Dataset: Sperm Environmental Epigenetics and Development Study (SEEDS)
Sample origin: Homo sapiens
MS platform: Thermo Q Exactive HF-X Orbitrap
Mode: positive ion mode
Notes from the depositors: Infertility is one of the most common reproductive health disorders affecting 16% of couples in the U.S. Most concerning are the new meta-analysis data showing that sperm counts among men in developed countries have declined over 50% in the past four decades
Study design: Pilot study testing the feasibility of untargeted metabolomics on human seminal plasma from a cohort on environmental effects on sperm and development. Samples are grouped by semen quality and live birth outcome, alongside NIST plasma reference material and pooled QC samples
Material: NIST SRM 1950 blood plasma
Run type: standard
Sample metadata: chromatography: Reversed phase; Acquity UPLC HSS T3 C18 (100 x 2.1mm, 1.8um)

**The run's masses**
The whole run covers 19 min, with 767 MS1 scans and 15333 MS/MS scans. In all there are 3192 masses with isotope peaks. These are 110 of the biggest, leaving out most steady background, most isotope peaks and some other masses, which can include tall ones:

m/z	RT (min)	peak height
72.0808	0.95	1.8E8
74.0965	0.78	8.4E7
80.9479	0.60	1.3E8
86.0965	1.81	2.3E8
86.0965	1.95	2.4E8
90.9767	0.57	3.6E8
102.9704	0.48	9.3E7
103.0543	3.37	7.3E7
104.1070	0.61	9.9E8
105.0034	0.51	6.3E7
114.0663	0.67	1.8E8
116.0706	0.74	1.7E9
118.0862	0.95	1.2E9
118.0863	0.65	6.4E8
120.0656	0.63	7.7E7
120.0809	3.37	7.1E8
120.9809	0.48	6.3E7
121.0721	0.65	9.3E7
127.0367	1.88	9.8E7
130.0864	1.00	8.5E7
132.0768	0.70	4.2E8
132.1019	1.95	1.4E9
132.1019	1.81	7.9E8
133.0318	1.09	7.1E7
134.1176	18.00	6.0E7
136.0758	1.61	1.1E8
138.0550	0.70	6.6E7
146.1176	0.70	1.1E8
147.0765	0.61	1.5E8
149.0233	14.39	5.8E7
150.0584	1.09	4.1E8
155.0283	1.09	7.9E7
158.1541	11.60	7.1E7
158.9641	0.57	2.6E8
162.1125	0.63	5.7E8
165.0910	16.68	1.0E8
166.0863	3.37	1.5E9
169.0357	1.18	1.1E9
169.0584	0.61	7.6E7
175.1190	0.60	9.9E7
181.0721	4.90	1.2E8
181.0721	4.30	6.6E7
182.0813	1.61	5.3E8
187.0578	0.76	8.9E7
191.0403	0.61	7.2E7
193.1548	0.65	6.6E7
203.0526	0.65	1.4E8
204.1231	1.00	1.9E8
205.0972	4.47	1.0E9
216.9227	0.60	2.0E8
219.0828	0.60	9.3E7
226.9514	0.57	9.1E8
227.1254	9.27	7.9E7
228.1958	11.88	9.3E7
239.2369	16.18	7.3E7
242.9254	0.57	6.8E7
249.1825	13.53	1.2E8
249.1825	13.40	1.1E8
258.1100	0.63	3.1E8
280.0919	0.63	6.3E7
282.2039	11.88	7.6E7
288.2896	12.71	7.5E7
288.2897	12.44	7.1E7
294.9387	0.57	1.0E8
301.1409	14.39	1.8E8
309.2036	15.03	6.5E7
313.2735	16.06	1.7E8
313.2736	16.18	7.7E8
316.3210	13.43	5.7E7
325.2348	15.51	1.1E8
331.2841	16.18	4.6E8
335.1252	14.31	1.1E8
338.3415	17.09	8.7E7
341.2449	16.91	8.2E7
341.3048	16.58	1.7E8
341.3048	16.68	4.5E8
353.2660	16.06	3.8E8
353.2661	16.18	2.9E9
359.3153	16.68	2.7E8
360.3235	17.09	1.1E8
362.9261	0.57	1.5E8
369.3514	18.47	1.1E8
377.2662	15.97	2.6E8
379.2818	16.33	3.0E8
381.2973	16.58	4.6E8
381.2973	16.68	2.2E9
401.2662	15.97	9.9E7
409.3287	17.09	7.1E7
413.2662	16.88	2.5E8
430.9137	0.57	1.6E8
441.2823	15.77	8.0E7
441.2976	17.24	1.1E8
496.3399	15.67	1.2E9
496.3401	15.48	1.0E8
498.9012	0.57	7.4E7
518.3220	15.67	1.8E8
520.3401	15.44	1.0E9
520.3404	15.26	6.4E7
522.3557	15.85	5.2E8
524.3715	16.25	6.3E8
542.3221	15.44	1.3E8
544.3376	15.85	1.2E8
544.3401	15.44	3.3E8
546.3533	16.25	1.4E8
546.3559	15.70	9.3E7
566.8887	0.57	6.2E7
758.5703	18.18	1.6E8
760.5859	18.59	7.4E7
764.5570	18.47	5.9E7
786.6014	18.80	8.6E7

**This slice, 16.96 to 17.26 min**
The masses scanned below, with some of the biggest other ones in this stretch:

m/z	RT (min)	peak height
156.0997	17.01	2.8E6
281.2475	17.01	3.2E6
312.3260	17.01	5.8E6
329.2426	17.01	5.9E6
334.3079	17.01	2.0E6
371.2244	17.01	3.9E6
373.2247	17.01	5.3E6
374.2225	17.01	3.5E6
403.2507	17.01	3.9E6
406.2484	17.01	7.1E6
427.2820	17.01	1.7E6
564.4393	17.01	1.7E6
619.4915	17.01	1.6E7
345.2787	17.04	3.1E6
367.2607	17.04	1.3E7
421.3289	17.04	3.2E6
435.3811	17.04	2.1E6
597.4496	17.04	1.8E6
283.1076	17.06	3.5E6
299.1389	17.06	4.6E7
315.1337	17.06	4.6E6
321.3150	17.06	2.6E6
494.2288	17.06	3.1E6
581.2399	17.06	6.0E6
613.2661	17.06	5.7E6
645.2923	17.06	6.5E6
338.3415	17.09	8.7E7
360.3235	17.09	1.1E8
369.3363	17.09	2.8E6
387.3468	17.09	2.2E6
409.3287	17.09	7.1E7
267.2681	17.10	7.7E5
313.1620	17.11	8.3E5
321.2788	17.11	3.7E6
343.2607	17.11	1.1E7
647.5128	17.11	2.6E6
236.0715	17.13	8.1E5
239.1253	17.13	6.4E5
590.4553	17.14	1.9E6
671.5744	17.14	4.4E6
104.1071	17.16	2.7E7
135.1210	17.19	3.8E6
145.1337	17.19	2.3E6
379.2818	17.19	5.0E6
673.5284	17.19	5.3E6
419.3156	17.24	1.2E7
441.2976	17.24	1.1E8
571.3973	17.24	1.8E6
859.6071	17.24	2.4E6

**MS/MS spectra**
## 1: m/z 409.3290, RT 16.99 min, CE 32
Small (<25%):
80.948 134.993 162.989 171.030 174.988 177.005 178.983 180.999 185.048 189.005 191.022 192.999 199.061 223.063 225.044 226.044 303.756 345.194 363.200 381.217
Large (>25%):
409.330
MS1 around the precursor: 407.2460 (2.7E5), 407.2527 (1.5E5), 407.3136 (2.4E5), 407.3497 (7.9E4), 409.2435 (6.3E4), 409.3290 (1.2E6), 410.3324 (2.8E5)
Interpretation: Best ion formula, uncertain: C23H46NaO4+. This ion alone may not settle the call.

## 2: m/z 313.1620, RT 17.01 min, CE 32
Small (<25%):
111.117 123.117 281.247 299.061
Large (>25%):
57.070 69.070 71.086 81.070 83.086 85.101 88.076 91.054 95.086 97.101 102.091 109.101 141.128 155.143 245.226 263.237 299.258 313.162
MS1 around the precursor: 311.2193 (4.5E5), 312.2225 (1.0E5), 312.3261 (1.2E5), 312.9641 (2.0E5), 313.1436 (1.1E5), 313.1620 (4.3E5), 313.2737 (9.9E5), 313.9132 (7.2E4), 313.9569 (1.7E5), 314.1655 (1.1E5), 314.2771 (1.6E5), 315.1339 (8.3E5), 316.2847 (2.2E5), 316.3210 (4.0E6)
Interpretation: Best ion formula, uncertain: C14H26NaO6+. The call may need more than this one scan. The spectrum may be mixed.
Peak assignments: 313.162 C14H26NaO6+ precursor; 155.143 C10H19O+; 141.128 C9H17O+; 123.117 C9H15+; 111.117 C8H15+; 109.101 C8H13+; 97.101 C7H13+; 95.086 C7H11+; 91.054 C7H7+; 85.101 C6H13+; 83.086 C6H11+; 81.070 C6H9+; 71.086 C5H11+; 69.070 C5H9+; 57.070 C4H9+

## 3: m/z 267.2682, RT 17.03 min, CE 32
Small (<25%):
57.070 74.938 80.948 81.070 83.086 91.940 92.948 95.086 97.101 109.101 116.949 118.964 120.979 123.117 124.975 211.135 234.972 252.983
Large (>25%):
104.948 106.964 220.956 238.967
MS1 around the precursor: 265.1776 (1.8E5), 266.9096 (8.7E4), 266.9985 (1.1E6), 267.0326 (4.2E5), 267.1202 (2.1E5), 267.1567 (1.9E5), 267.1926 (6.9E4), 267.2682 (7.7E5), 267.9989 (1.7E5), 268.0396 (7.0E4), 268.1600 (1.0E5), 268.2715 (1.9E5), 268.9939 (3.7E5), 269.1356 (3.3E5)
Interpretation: Best ion formula, uncertain: C18H35O+. Some main peaks are unassigned, so the spectrum may be mixed. The spectrum may be mixed.

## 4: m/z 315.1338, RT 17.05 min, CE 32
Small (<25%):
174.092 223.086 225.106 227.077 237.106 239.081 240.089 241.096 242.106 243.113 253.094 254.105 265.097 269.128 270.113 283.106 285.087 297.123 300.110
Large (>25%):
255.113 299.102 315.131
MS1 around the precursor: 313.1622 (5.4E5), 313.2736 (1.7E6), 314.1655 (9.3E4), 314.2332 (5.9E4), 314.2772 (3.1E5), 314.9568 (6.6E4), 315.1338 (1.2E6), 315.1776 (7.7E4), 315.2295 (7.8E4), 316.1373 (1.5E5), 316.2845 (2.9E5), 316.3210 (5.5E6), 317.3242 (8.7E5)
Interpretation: Level 3: related to the [M+H]+ ion of 8,9-dimethoxy-2,4-dimethyl-5-oxo-6-hydropyridino[3,4-c]quinolinecarboxylic aci d, COc1cc2[nH]c(=O)c3c(C)nc(C)c(C(=O)O)c3c2cc1OC, with +H2 -O (-13.9793 Da). Likely C17H18N2O4, observed as [M+H]+. Treat the relationship as a lead only.
Peak assignments: 315.131 C17H19N2O4+ precursor; 300.110 C16H16N2O4+•; 299.102 C16H15N2O4+ loss of CH4; 297.123 C17H17N2O3+ loss of H2O; 285.087 C15H13N2O4+ loss of C2H6; 255.113 C15H15N2O2+ loss of C2H4O2; 254.105 C15H14N2O2+•; 240.089 C14H12N2O2+•; 239.081 C14H11N2O2+ loss of C3H8O2; 223.086 C14H11N2O+ loss of C3H8O3

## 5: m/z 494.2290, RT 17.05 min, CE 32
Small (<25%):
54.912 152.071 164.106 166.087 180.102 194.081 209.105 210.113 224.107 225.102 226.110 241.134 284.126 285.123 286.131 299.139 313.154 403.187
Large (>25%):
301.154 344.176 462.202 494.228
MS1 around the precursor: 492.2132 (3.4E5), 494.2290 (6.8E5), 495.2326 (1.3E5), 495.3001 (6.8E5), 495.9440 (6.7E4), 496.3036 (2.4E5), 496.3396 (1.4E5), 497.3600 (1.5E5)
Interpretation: Ion formula C27H32N3O6+; adduct and structure open. Likely class: Tetrapyrroles and derivatives.
Peak assignments: 494.228 C27H32N3O6+ precursor; 462.202 C26H28N3O5+ loss of CH4O; 403.187 C21H27N2O6+ loss of C6H5N; 344.176 C22H22N3O+; 313.154 C18H21N2O3+; 301.154 C17H21N2O3+; 299.139 C17H19N2O3+; 285.123 C16H17N2O3+; 241.134 C15H17N2O+; 225.102 C14H13N2O+; 224.107 C15H14NO+; 210.113 C11H16NO3+; 209.105 C11H15NO3+•; 194.081 C10H12NO3+; 180.102 C10H14NO2+; 166.087 C9H12NO2+; 164.106 C10H14NO+; 152.071 C8H10NO2+

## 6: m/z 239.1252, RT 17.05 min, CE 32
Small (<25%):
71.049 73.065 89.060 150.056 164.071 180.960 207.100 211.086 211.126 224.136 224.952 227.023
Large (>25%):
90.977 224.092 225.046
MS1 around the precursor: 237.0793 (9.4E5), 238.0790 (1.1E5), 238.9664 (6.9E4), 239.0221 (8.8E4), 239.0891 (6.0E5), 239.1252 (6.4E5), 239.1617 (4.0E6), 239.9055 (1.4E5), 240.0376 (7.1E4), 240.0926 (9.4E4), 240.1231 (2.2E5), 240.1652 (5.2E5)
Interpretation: Small ions: 89.060 C4H9O2+, 73.065 C4H9O+, 71.049 C4H7O+. The spectrum may be mixed.

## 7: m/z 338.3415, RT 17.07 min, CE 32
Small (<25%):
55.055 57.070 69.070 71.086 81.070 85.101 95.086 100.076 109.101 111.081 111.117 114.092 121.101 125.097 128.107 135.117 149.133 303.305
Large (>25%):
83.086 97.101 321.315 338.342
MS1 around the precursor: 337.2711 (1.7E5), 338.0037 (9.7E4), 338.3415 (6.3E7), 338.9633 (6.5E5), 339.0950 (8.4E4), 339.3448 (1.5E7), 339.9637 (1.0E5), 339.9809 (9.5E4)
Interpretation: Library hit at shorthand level: FA 22:1 amide | C22H43NO | [M+H]+. Double-bond position and branching are not determined. Compound class: fatty acid amide.
Peak assignments: 338.342 C22H44NO+ precursor; 321.315 C22H41O+ loss of NH3; 303.305 C22H39+ loss of H2O + NH3; 149.133 C11H17+; 135.117 C10H15+; 128.107 C7H14NO+; 125.097 C8H13O+; 121.101 C9H13+; 114.092 C6H12NO+; 111.117 C8H15+; 111.081 C7H11O+; 109.101 C8H13+; 100.076 C5H10NO+; 97.101 C7H13+; 95.086 C7H11+; 85.101 C6H13+; 83.086 C6H11+; 81.070 C6H9+; 71.086 C5H11+; 69.070 C5H9+; 57.070 C4H9+; 55.055 C4H7+

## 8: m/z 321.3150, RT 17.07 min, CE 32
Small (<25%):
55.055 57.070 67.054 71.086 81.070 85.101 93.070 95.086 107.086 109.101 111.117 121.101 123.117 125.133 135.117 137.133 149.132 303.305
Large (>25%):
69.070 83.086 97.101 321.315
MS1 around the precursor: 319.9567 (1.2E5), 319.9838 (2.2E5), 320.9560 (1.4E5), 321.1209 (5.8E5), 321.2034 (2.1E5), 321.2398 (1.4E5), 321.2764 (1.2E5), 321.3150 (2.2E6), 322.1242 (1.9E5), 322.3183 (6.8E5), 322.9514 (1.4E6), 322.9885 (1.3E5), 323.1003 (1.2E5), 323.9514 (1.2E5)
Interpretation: Ion formula C22H41O+; adduct and structure open. Likely class: Fatty Acyls.
Peak assignments: 321.315 C22H41O+ precursor; 303.305 C22H39+ loss of H2O; 149.132 C11H17+; 137.133 C10H17+; 135.117 C10H15+; 125.133 C9H17+; 123.117 C9H15+; 121.101 C9H13+; 111.117 C8H15+; 109.101 C8H13+; 107.086 C8H11+; 97.101 C7H13+; 95.086 C7H11+; 93.070 C7H9+; 85.101 C6H13+; 83.086 C6H11+; 81.070 C6H9+; 71.086 C5H11+; 69.070 C5H9+; 67.054 C5H7+; 57.070 C4H9+; 55.055 C4H7+

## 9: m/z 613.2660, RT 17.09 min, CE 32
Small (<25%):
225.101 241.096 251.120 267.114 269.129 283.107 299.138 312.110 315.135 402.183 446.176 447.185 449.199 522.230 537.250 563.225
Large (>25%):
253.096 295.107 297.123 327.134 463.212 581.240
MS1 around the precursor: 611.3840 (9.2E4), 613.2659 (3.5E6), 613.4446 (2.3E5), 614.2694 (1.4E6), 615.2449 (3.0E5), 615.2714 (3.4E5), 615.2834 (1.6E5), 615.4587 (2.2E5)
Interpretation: C34H37N4O7+; most likely C34H36N4O7 as [M+H]+. No structure assigned. Likely class: Tetrapyrroles and derivatives.
Peak assignments: 581.240 C33H33N4O6+ loss of CH4O; 537.250 C32H33N4O4+ loss of C2H4O3; 463.212 C28H31O6+; 447.185 C33H23N2+; 446.176 C30H24NO3+; 327.134 C18H19N2O4+; 312.110 C17H16N2O4+•; 299.138 C17H19N2O3+; 297.123 C17H17N2O3+; 295.107 C17H15N2O3+; 269.129 C16H17N2O2+; 267.114 C16H15N2O2+

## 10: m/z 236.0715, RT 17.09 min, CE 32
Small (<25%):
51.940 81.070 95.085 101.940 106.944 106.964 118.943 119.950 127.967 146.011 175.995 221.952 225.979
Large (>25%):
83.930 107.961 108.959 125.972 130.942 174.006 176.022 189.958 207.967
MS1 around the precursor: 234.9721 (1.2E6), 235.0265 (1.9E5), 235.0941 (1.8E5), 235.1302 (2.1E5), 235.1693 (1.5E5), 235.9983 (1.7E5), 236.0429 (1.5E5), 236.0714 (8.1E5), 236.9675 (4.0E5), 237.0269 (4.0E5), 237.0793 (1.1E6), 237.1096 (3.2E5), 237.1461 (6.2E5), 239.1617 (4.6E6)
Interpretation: Small ions: 81.070 C6H9+.

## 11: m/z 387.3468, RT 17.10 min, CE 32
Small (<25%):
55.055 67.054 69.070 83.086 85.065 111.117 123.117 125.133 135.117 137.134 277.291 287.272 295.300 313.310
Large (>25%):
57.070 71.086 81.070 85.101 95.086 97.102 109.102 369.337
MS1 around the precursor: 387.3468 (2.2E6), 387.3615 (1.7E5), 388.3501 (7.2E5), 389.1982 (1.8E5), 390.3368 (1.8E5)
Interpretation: A weak lead: MG 20:0, C23H46O4, [M+H]+.
Peak assignments: 369.337 C23H45O3+ loss of H2O; 313.310 C20H41O2+ loss of C3H6O2; 295.300 C20H39O+ loss of C3H8O3; 137.134 C10H17+; 135.117 C10H15+; 125.133 C9H17+; 123.117 C9H15+; 111.117 C8H15+; 109.102 C8H13+; 97.102 C7H13+; 95.086 C7H11+; 85.101 C6H13+; 85.065 C5H9O+; 83.086 C6H11+; 81.070 C6H9+; 71.086 C5H11+; 69.070 C5H9+; 67.054 C5H7+; 57.070 C4H9+; 55.055 C4H7+

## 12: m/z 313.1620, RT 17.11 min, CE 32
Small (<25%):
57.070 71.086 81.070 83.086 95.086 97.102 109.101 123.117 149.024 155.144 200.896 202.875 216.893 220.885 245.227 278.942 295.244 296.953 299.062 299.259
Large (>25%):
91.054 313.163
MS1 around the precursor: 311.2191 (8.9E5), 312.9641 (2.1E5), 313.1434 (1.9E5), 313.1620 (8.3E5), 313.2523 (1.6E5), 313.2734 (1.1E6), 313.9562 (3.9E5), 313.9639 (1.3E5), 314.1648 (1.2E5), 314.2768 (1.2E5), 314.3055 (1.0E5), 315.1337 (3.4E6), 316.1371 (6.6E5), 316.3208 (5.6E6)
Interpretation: Best ion formula, uncertain: C14H26NaO6+. The call may need more than this one scan. The spectrum may be mixed.

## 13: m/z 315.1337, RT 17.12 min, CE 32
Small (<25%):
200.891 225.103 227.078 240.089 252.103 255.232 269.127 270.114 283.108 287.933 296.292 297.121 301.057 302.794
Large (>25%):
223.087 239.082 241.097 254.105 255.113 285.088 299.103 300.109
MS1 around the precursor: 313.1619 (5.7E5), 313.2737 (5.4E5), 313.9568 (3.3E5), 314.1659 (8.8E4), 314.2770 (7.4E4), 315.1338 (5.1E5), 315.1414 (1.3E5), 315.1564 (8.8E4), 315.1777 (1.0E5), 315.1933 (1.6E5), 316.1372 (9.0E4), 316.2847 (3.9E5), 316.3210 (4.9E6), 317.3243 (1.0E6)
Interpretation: Precursor loses CH4O to 283.108, C2H4O2 to 255.113.

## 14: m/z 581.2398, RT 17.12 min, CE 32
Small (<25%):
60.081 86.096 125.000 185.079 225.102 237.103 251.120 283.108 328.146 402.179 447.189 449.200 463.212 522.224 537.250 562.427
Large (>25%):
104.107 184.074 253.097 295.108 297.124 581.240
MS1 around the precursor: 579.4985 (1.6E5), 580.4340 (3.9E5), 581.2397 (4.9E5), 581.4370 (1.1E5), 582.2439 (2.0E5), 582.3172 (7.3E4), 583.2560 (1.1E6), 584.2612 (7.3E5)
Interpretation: Comes out with scan 9, which has this ion among its fragments, so it may be a piece broken off in the ion source. From this scan alone: Precursor loses CO2 to 537.250. Small ions: 104.107 C5H14NO+, 86.096 C5H12N+.

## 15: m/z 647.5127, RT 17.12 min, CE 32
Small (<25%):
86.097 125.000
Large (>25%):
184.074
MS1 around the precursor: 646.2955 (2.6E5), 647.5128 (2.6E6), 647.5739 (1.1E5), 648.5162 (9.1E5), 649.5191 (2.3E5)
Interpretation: Fragments are those of a sphingomyelin. Mass fits SM 30:1;O2, C35H71N2O6P, as [M+H]+. Sum composition; the individual chains are not resolved.
Peak assignments: 184.074 C5H15NO4P+; 125.000 C2H6O4P+; 86.097 C5H12N+

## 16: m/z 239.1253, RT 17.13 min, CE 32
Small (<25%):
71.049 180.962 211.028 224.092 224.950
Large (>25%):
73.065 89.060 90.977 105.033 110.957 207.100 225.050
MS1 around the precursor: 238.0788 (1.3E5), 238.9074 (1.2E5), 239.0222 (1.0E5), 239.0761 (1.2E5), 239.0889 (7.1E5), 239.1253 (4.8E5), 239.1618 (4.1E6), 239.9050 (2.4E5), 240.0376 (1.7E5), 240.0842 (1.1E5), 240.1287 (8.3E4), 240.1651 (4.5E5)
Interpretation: Precursor loses CH4O to 207.100. Small ions: 89.060 C4H9O2+, 73.065 C4H9O+, 71.049 C4H7O+. The spectrum may be mixed.

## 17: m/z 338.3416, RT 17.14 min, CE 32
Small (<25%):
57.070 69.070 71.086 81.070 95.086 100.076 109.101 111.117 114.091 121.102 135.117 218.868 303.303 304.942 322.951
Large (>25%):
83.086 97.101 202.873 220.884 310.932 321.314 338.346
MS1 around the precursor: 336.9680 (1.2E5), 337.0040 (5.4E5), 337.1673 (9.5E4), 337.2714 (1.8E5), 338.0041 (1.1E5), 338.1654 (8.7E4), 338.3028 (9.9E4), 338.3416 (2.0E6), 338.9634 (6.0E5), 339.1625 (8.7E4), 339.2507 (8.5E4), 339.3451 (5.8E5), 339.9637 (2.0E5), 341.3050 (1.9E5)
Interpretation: Precursor loses NH3 to 321.314. Small ions: 135.117 C10H15+, 121.102 C9H13+, 114.091 C6H12NO+, 111.117 C8H15+, 109.101 C8H13+, 100.076 C5H10NO+, 97.101 C7H13+, 95.086 C7H11+, 83.086 C6H11+, 81.070 C6H9+, 71.086 C5H11+, 69.070 C5H9+, 57.070 C4H9+.

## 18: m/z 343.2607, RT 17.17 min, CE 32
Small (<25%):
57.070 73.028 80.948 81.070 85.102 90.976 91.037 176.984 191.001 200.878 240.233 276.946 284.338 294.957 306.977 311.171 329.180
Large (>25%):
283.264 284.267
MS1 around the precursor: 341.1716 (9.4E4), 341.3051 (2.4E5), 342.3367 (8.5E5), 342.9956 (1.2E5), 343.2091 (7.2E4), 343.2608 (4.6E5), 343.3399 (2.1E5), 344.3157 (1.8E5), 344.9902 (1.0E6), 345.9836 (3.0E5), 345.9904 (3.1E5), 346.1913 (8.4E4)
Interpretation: Best ion formula, uncertain: C21H36NaO2+. This ion alone may not settle the call.

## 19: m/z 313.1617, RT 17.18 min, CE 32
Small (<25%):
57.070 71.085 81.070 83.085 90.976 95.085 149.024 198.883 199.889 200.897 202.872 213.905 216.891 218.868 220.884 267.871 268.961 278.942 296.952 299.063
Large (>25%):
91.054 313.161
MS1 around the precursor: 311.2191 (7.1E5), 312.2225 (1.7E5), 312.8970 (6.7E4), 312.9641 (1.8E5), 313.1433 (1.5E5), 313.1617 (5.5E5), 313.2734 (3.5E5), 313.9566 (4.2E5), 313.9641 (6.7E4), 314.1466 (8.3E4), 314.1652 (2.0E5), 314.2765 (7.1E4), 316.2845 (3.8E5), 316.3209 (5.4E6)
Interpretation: Small ions: 91.054 C7H7+, 83.085 C6H11+, 81.070 C6H9+, 71.085 C5H11+, 57.070 C4H9+. The spectrum may be mixed.

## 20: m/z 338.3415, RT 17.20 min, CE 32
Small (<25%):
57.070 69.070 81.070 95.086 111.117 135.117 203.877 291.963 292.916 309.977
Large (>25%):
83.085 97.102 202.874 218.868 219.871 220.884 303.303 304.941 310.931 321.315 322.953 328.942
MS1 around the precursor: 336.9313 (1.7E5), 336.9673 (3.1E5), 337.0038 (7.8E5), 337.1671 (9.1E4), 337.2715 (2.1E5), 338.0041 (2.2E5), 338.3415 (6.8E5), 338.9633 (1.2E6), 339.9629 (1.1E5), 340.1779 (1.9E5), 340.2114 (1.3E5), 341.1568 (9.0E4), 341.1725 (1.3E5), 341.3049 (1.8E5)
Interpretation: Best ion formula, uncertain: C22H44NO+. Some main peaks are unassigned, so the spectrum may be mixed. The spectrum may be mixed.

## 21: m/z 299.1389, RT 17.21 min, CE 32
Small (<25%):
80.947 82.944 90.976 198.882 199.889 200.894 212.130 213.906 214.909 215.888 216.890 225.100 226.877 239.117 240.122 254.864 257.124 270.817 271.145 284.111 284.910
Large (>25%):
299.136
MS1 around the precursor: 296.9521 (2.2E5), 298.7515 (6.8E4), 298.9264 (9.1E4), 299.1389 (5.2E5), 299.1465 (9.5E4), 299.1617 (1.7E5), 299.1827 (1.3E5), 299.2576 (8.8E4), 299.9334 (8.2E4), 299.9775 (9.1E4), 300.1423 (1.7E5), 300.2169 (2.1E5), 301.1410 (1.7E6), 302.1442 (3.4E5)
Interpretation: Precursor loses CO to 271.145, C2H4O2 to 239.117. The spectrum may be mixed.

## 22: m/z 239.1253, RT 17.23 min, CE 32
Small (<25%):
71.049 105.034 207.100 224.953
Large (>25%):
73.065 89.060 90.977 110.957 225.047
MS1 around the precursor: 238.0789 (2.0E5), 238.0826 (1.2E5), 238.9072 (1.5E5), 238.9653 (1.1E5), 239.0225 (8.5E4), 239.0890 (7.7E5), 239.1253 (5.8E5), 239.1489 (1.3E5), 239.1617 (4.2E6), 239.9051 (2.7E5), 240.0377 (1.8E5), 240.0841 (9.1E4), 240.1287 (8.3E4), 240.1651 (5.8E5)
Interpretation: Small ions: 89.060 C4H9O2+, 73.065 C4H9O+, 71.049 C4H7O+. The spectrum may be mixed.

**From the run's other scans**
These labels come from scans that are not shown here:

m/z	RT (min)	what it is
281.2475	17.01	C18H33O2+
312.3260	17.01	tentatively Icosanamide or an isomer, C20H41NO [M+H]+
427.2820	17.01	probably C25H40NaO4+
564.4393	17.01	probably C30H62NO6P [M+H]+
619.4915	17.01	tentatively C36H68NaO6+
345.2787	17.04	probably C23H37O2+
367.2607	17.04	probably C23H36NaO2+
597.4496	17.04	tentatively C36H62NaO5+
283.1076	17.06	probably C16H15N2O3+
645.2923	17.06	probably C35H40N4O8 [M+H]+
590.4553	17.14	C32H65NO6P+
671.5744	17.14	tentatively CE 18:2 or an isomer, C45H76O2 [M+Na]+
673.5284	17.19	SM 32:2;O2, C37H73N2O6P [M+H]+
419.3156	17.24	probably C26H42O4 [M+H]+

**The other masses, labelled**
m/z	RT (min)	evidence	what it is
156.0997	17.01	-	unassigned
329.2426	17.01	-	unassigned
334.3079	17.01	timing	probably [M+Na]+ of the molecule that gives 312.3260 (tentatively Icosanamide or an isomer)
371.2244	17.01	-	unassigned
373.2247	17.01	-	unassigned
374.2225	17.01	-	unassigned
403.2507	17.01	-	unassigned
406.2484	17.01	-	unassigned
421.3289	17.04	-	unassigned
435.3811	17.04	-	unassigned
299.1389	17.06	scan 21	unassigned
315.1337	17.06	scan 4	probably C17H18N2O4 [M+H]+
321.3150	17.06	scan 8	C22H41O+
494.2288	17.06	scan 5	C27H32N3O6+
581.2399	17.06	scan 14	unassigned
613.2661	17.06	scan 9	probably C34H36N4O7 [M+H]+
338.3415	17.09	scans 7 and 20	putatively FA 22:1 amide, C22H43NO [M+H]+, usually a lab contaminant
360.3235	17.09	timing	probably [M+Na]+ of the molecule that gives 338.3415 (putatively FA 22:1 amide), usually a lab contaminant
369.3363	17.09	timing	probably [M+H-H2O]+ of the molecule that gives 387.3468 (tentatively MG 20:0)
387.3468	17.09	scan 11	tentatively MG 20:0, C23H46O4 [M+H]+
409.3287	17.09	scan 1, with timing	probably [M+Na]+ of the molecule that gives 387.3468 (tentatively MG 20:0)
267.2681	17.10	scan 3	tentatively C18H35O+ (the spectrum may be mixed)
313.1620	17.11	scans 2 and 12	tentatively C14H26NaO6+ (the spectrum may be mixed)
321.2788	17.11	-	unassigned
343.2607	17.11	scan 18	tentatively C21H36NaO2+
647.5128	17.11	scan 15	SM 30:1;O2, C35H71N2O6P [M+H]+
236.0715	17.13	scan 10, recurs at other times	unassigned (perhaps background, or a peak's tail)
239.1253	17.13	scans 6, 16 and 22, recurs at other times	unassigned (perhaps background, or a peak's tail)
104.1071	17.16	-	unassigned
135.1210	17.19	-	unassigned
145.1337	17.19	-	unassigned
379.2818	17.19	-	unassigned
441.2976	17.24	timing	probably [M+Na]+ of the molecule that gives 419.3156 (C26H42O4)
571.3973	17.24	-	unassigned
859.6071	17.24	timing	probably [2M+Na]+ of the molecule that gives 419.3156 (C26H42O4)

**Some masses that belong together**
- At 17.01 min, 2 masses probably come from one molecule, tentatively Icosanamide or an isomer (C20H41NO): 312.3260 [M+H]+ and 334.3079 [M+Na]+.
- At 17.09 min, 2 masses probably come from one molecule, putatively FA 22:1 amide (C22H43NO), usually a lab contaminant: 338.3415 [M+H]+ and 360.3235 [M+Na]+.
- At 17.09 min, 3 masses probably come from one molecule, tentatively MG 20:0 (C23H46O4): 387.3468 [M+H]+, 409.3287 [M+Na]+ and 369.3363 [M+H-H2O]+.
- At 17.24 min, 3 masses probably come from one molecule, C26H42O4: 419.3156 [M+H]+, 441.2976 [M+Na]+ and 859.6071 [2M+Na]+.